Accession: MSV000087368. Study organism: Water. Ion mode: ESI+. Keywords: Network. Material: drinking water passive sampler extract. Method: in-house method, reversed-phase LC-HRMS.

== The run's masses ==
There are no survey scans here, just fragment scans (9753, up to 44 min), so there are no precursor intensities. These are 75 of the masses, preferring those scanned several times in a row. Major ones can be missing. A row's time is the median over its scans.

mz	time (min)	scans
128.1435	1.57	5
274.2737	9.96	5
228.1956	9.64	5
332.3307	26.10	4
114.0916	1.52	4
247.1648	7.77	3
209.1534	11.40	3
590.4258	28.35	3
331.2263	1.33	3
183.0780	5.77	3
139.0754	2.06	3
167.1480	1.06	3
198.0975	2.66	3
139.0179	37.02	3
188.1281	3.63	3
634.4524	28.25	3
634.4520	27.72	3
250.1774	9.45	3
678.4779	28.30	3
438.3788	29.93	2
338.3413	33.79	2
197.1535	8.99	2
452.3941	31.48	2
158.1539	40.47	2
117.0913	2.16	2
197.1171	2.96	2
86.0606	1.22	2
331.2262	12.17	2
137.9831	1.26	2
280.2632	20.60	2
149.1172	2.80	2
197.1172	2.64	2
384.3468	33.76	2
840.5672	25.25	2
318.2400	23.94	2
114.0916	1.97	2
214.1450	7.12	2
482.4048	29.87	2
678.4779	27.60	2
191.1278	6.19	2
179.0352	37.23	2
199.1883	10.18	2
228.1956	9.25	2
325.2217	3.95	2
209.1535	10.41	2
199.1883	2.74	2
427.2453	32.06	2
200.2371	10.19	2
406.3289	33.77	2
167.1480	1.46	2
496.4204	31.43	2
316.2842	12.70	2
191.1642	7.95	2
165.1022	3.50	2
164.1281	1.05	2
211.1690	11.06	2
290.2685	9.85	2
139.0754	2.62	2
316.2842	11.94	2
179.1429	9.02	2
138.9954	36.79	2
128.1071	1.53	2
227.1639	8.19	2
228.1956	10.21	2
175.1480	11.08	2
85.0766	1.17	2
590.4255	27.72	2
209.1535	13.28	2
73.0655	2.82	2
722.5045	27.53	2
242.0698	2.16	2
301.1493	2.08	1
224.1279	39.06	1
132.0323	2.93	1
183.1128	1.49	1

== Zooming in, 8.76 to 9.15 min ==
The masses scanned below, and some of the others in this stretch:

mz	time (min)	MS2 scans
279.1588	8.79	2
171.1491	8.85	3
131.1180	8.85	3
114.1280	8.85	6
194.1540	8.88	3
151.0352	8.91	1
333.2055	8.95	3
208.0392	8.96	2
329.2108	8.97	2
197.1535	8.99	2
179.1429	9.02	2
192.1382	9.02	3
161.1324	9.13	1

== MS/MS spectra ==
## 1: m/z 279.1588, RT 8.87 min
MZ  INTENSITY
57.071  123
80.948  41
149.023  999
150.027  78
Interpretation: Likely formula C16H22O4 ([M+H]+, ion C16H23O4+).
Peak formulas, by exact mass:
- 149.023: C8H5O3+ (loss of C8H18O)
- 57.071: C4H9+

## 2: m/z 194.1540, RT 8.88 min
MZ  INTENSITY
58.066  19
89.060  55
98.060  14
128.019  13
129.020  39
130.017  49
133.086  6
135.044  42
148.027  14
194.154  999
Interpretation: Best ion formula, uncertain: C12H20NO+. The call may need more than this one scan.

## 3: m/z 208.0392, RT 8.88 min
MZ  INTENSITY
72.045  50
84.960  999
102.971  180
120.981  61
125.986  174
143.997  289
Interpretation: Reads as calcium adduct ion (CaC7H10N3O2+).

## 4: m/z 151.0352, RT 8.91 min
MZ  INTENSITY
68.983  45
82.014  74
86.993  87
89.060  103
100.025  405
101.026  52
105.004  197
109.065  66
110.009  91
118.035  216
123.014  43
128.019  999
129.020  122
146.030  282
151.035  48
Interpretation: Reads as magnesium adduct ion (MgC5H7N2O2+).

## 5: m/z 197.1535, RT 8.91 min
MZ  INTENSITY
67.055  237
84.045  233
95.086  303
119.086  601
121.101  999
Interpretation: Likely formula C12H20O2 ([M+H]+, ion C12H21O2+).
Peak formulas, by exact mass:
- 121.101: C9H13+ (loss of C3H8O2)
- 119.086: C9H11+
- 95.086: C7H11+ (loss of C5H10O2)
- 67.055: C5H7+ (loss of C7H14O2)
Candidates for C12H20O2 [M+H]+, with the chance of each:
- 0.26 3-(2-oxopropyl)-4-propan-2-ylcyclohexan-1-one, CC(=O)CC1CC(=O)CCC1C(C)C
- 0.14 4-(2,6-dimethylcyclohex-3-en-1-yl)-4-hydroxybutan-2-one, CC(=O)CC(O)C1C(C)C=CCC1C
- 0.11 3,6-dimethyl-2-(3-oxobutyl)cyclohexan-1-one, CC(=O)CCC1C(=O)C(C)CCC1C
- 0.49 something else

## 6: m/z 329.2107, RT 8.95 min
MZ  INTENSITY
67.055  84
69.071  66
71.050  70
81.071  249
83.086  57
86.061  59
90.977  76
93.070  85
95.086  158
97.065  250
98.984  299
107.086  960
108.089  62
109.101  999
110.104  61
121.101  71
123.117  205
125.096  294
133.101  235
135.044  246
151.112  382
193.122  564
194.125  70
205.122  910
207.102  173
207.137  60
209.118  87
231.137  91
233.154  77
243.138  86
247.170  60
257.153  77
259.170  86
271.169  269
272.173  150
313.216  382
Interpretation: Likely formula C21H28O3 ([M+H]+, ion C21H29O3+).
Peak formulas, by exact mass:
- 271.169: C18H23O2+ (loss of C3H6O)
- 259.170: C17H23O2+ (loss of C4H6O)
- 257.153: C17H21O2+ (loss of C4H8O)
- 247.170: C16H23O2+ (loss of C5H6O)
- 243.138: C16H19O2+ (loss of C5H10O)
- 233.154: C15H21O2+ (loss of C6H8O)
- 231.137: C15H19O2+ (loss of C6H10O)
- 209.118: C12H17O3+ (loss of C9H12)
- 207.137: C13H19O2+ (loss of C8H10O)
- 207.102: C12H15O3+ (loss of C9H14)
- 205.122: C13H17O2+ (loss of C8H12O)
- 193.122: C12H17O2+ (loss of C9H12O)
- 151.112: C10H15O+ (loss of C11H14O2)
- 135.044: C8H7O2+ (loss of C13H22O)
- 133.101: C10H13+ (loss of C11H16O3)
- 125.096: C8H13O+
- 123.117: C9H15+
- 121.101: C9H13+
- 109.101: C8H13+
- 107.086: C8H11+
- 97.065: C6H9O+
- 95.086: C7H11+
- 93.070: C7H9+
- 83.086: C6H11+
- 81.071: C6H9+
- 71.050: C4H7O+
- 69.071: C5H9+
- 67.055: C5H7+

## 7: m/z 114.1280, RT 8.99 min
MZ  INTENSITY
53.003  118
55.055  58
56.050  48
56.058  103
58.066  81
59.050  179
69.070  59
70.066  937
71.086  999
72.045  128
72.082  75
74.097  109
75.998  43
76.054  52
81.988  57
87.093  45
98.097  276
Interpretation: Best ion formula, uncertain: C7H16N+.
Peak formulas, by exact mass:
- 98.097: C6H12N+ (loss of CH4)
- 74.097: C4H12N+ (loss of C3H4)
- 72.082: C4H10N+ (loss of C3H6)
- 71.086: C5H11+ (loss of C2H5N)
- 70.066: C4H8N+ (loss of C3H8)
- 69.070: C5H9+ (loss of C2H7N)
- 58.066: C3H8N+ (loss of C4H8)
- 56.050: C3H6N+ (loss of C4H10)
- 55.055: C4H7+ (loss of C3H9N)

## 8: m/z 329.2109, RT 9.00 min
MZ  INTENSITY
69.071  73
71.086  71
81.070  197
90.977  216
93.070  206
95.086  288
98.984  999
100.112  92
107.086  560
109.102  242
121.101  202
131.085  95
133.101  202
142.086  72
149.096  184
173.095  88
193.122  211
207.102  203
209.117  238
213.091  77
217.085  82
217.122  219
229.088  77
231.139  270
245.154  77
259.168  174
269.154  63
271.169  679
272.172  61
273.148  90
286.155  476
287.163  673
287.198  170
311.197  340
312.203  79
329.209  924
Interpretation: Likely formula C21H28O3 ([M+H]+, ion C21H29O3+).
Peak formulas, by exact mass:
- 329.209: precursor
- 286.155: C18H22O3+•
- 273.148: C17H21O3+ (loss of C4H8)
- 271.169: C18H23O2+ (loss of C3H6O)
- 269.154: C18H21O2+ (loss of C3H8O)
- 245.154: C16H21O2+ (loss of C5H8O)
- 231.139: C15H19O2+ (loss of C6H10O)
- 217.122: C14H17O2+ (loss of C7H12O)
- 217.085: C13H13O3+ (loss of C8H16)
- 213.091: C14H13O2+ (loss of C7H16O)
- 209.117: C12H17O3+ (loss of C9H12)
- 207.102: C12H15O3+ (loss of C9H14)
- 193.122: C12H17O2+ (loss of C9H12O)
- 173.095: C12H13O+ (loss of C9H16O2)
- 149.096: C10H13O+ (loss of C11H16O2)
- 133.101: C10H13+ (loss of C11H16O3)
- 131.085: C10H11+ (loss of C11H18O3)
- 121.101: C9H13+
- 109.102: C8H13+
- 107.086: C8H11+
- 95.086: C7H11+
- 93.070: C7H9+
- 81.070: C6H9+
- 71.086: C5H11+
- 69.071: C5H9+
Candidates for C21H28O3 [M+H]+, with the chance of each:
- 0.08 CCCCCc1cc(O)c2c(c1)OC(C)(C)C1=C2C(=O)C(C)CC1
- 0.08 CCCCCc1cc(O)c2c(c1)OC(C)(C)C1=C2CC(C)CC1=O
- 0.84 something else

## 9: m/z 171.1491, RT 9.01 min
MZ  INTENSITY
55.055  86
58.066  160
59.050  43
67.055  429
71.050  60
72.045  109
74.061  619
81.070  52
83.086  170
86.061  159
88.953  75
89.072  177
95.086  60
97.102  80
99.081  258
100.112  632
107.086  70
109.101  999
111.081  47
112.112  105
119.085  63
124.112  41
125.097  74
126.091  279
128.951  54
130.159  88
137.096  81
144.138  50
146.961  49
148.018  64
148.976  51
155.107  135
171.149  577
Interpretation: Likely formula C9H18N2O ([M+H]+, ion C9H19N2O+).
Peak formulas, by exact mass:
- 171.149: precursor
- 144.138: C8H18NO+ (loss of HCN)
- 126.091: C7H12NO+ (loss of C2H7N)
- 125.097: C8H13O+ (loss of CH6N2)
- 124.112: C8H14N+ (loss of CH5NO)
- 112.112: C7H14N+ (loss of C2H5NO)
- 111.081: C7H11O+ (loss of C2H8N2)
- 109.101: C8H13+ (loss of CH6N2O)
- 107.086: C8H11+
- 100.112: C6H14N+ (loss of C3H5NO)
- 99.081: C6H11O+ (loss of C3H8N2)
- 97.102: C7H13+ (loss of C2H6N2O)
- 95.086: C7H11+ (loss of C2H8N2O)
- 89.072: C3H9N2O+ (loss of C6H10)
- 86.061: C4H8NO+ (loss of C5H11N)
- 83.086: C6H11+ (loss of C3H8N2O)
- 81.070: C6H9+ (loss of C3H10N2O)
- 74.061: C3H8NO+ (loss of C6H11N)
- 72.045: C3H6NO+ (loss of C6H13N)
- 71.050: C4H7O+ (loss of C5H12N2)
- 67.055: C5H7+ (loss of C4H12N2O)
- 59.050: C3H7O+ (loss of C6H12N2)
- 58.066: C3H8N+ (loss of C6H11NO)
- 55.055: C4H7+ (loss of C5H12N2O)

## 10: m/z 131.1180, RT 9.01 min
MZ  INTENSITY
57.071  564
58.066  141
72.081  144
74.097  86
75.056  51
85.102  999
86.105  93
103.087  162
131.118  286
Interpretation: Likely formula C6H14N2O ([M+H]+, ion C6H15N2O+).
Peak formulas, by exact mass:
- 131.118: precursor
- 103.087: C4H11N2O+ (loss of C2H4)
- 75.056: C2H7N2O+ (loss of C4H8)
- 74.097: C4H12N+ (loss of C2H3NO)
- 72.081: C4H10N+ (loss of C2H5NO)
- 58.066: C3H8N+ (loss of C3H7NO)
- 57.071: C4H9+ (loss of C2H6N2O)
Candidates for C6H14N2O [M+H]+, with the chance of each:
- 0.31 N-butyl-N-ethylnitrous amide, CCCCN(CC)N=O
- 0.69 something else

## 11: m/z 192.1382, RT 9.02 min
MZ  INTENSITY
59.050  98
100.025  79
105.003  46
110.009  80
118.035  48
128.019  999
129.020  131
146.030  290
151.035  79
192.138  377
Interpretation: Composition C12H18NO+; not identified further. This scan alone may not settle the call. Much of the strong signal is not assigned to this ion.

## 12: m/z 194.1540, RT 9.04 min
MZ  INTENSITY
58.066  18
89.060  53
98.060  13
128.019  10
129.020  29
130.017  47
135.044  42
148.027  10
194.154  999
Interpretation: Best ion formula, uncertain: C12H20NO+. The call may need more than this one scan.

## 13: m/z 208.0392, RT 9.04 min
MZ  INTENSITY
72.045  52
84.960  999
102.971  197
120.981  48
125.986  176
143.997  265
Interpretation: Reads as calcium adduct ion (CaC7H10N3O2+).

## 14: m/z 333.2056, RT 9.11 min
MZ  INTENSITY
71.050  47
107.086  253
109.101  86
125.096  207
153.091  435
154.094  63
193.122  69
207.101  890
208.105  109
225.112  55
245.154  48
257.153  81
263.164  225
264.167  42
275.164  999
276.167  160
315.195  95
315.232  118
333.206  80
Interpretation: [M+H]+ of C20H28O4; a weak lead is Cannabichromanon, CCCCCc1cc(O)c2c(c1)OC(C)(C)C(CCC(C)=O)C2=O or something close to it. Class: Benzopyrans.
Peak formulas, by exact mass:
- 333.206: precursor
- 315.195: C20H27O3+ (loss of H2O)
- 275.164: C17H23O3+ (loss of C3H6O)
- 263.164: C16H23O3+ (loss of C4H6O)
- 257.153: C17H21O2+ (loss of C3H8O2)
- 245.154: C16H21O2+ (loss of C4H8O2)
- 225.112: C12H17O4+ (loss of C8H12)
- 207.101: C12H15O3+ (loss of C8H14O)
- 193.122: C12H17O2+ (loss of C8H12O2)
- 153.091: C9H13O2+ (loss of C11H16O2)
- 125.096: C8H13O+
- 109.101: C8H13+
- 107.086: C8H11+
- 71.050: C4H7O+
Candidates for C20H28O4 [M+H]+, with the chance of each:
- 0.47 Cannabichromanon, CCCCCc1cc(O)c2c(c1)OC(C)(C)C(CCC(C)=O)C2=O
- 0.53 something else

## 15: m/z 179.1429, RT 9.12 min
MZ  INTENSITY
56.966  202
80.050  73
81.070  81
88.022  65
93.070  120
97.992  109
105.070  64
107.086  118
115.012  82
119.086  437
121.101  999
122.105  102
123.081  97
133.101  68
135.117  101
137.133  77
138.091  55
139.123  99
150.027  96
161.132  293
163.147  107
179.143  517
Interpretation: Likely formula C12H18O ([M+H]+, ion C12H19O+).
Peak formulas, by exact mass:
- 179.143: precursor
- 161.132: C12H17+ (loss of H2O)
- 137.133: C10H17+ (loss of C2H2O)
- 135.117: C10H15+ (loss of C2H4O)
- 133.101: C10H13+ (loss of C2H6O)
- 123.081: C8H11O+ (loss of C4H8)
- 121.101: C9H13+ (loss of C3H6O)
- 119.086: C9H11+ (loss of C3H8O)
- 107.086: C8H11+ (loss of C4H8O)
- 105.070: C8H9+ (loss of C4H10O)
- 93.070: C7H9+ (loss of C5H10O)
- 81.070: C6H9+ (loss of C6H10O)

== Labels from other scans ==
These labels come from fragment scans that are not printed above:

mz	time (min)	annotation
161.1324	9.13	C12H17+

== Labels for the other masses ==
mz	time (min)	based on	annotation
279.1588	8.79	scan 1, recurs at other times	probably C16H22O4 [M+H]+ (perhaps background, or a peak's tail)
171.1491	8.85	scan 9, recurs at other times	probably C9H18N2O [M+H]+ (perhaps background, or a peak's tail)
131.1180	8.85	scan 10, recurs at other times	probably C6H14N2O [M+H]+ (perhaps background, or a peak's tail)
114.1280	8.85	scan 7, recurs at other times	tentatively C7H16N+ (perhaps background, or a peak's tail)
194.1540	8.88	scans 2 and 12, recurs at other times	tentatively C12H20NO+ (perhaps background, or a peak's tail)
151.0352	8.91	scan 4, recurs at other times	probably a magnesium adduct ion (perhaps background, or a peak's tail)
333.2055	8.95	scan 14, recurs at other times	tentatively Cannabichromanon or an isomer, C20H28O4 [M+H]+ (perhaps background, or a peak's tail)
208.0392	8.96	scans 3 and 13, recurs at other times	probably a calcium adduct ion (perhaps background, or a peak's tail)
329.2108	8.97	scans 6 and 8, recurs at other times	probably C21H28O3 [M+H]+ (perhaps background, or a peak's tail)
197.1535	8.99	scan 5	probably C12H20O2 [M+H]+
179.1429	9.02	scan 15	probably C12H18O [M+H]+
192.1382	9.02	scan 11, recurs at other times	probably C12H18NO+ (the spectrum may be mixed) (perhaps background, or a peak's tail)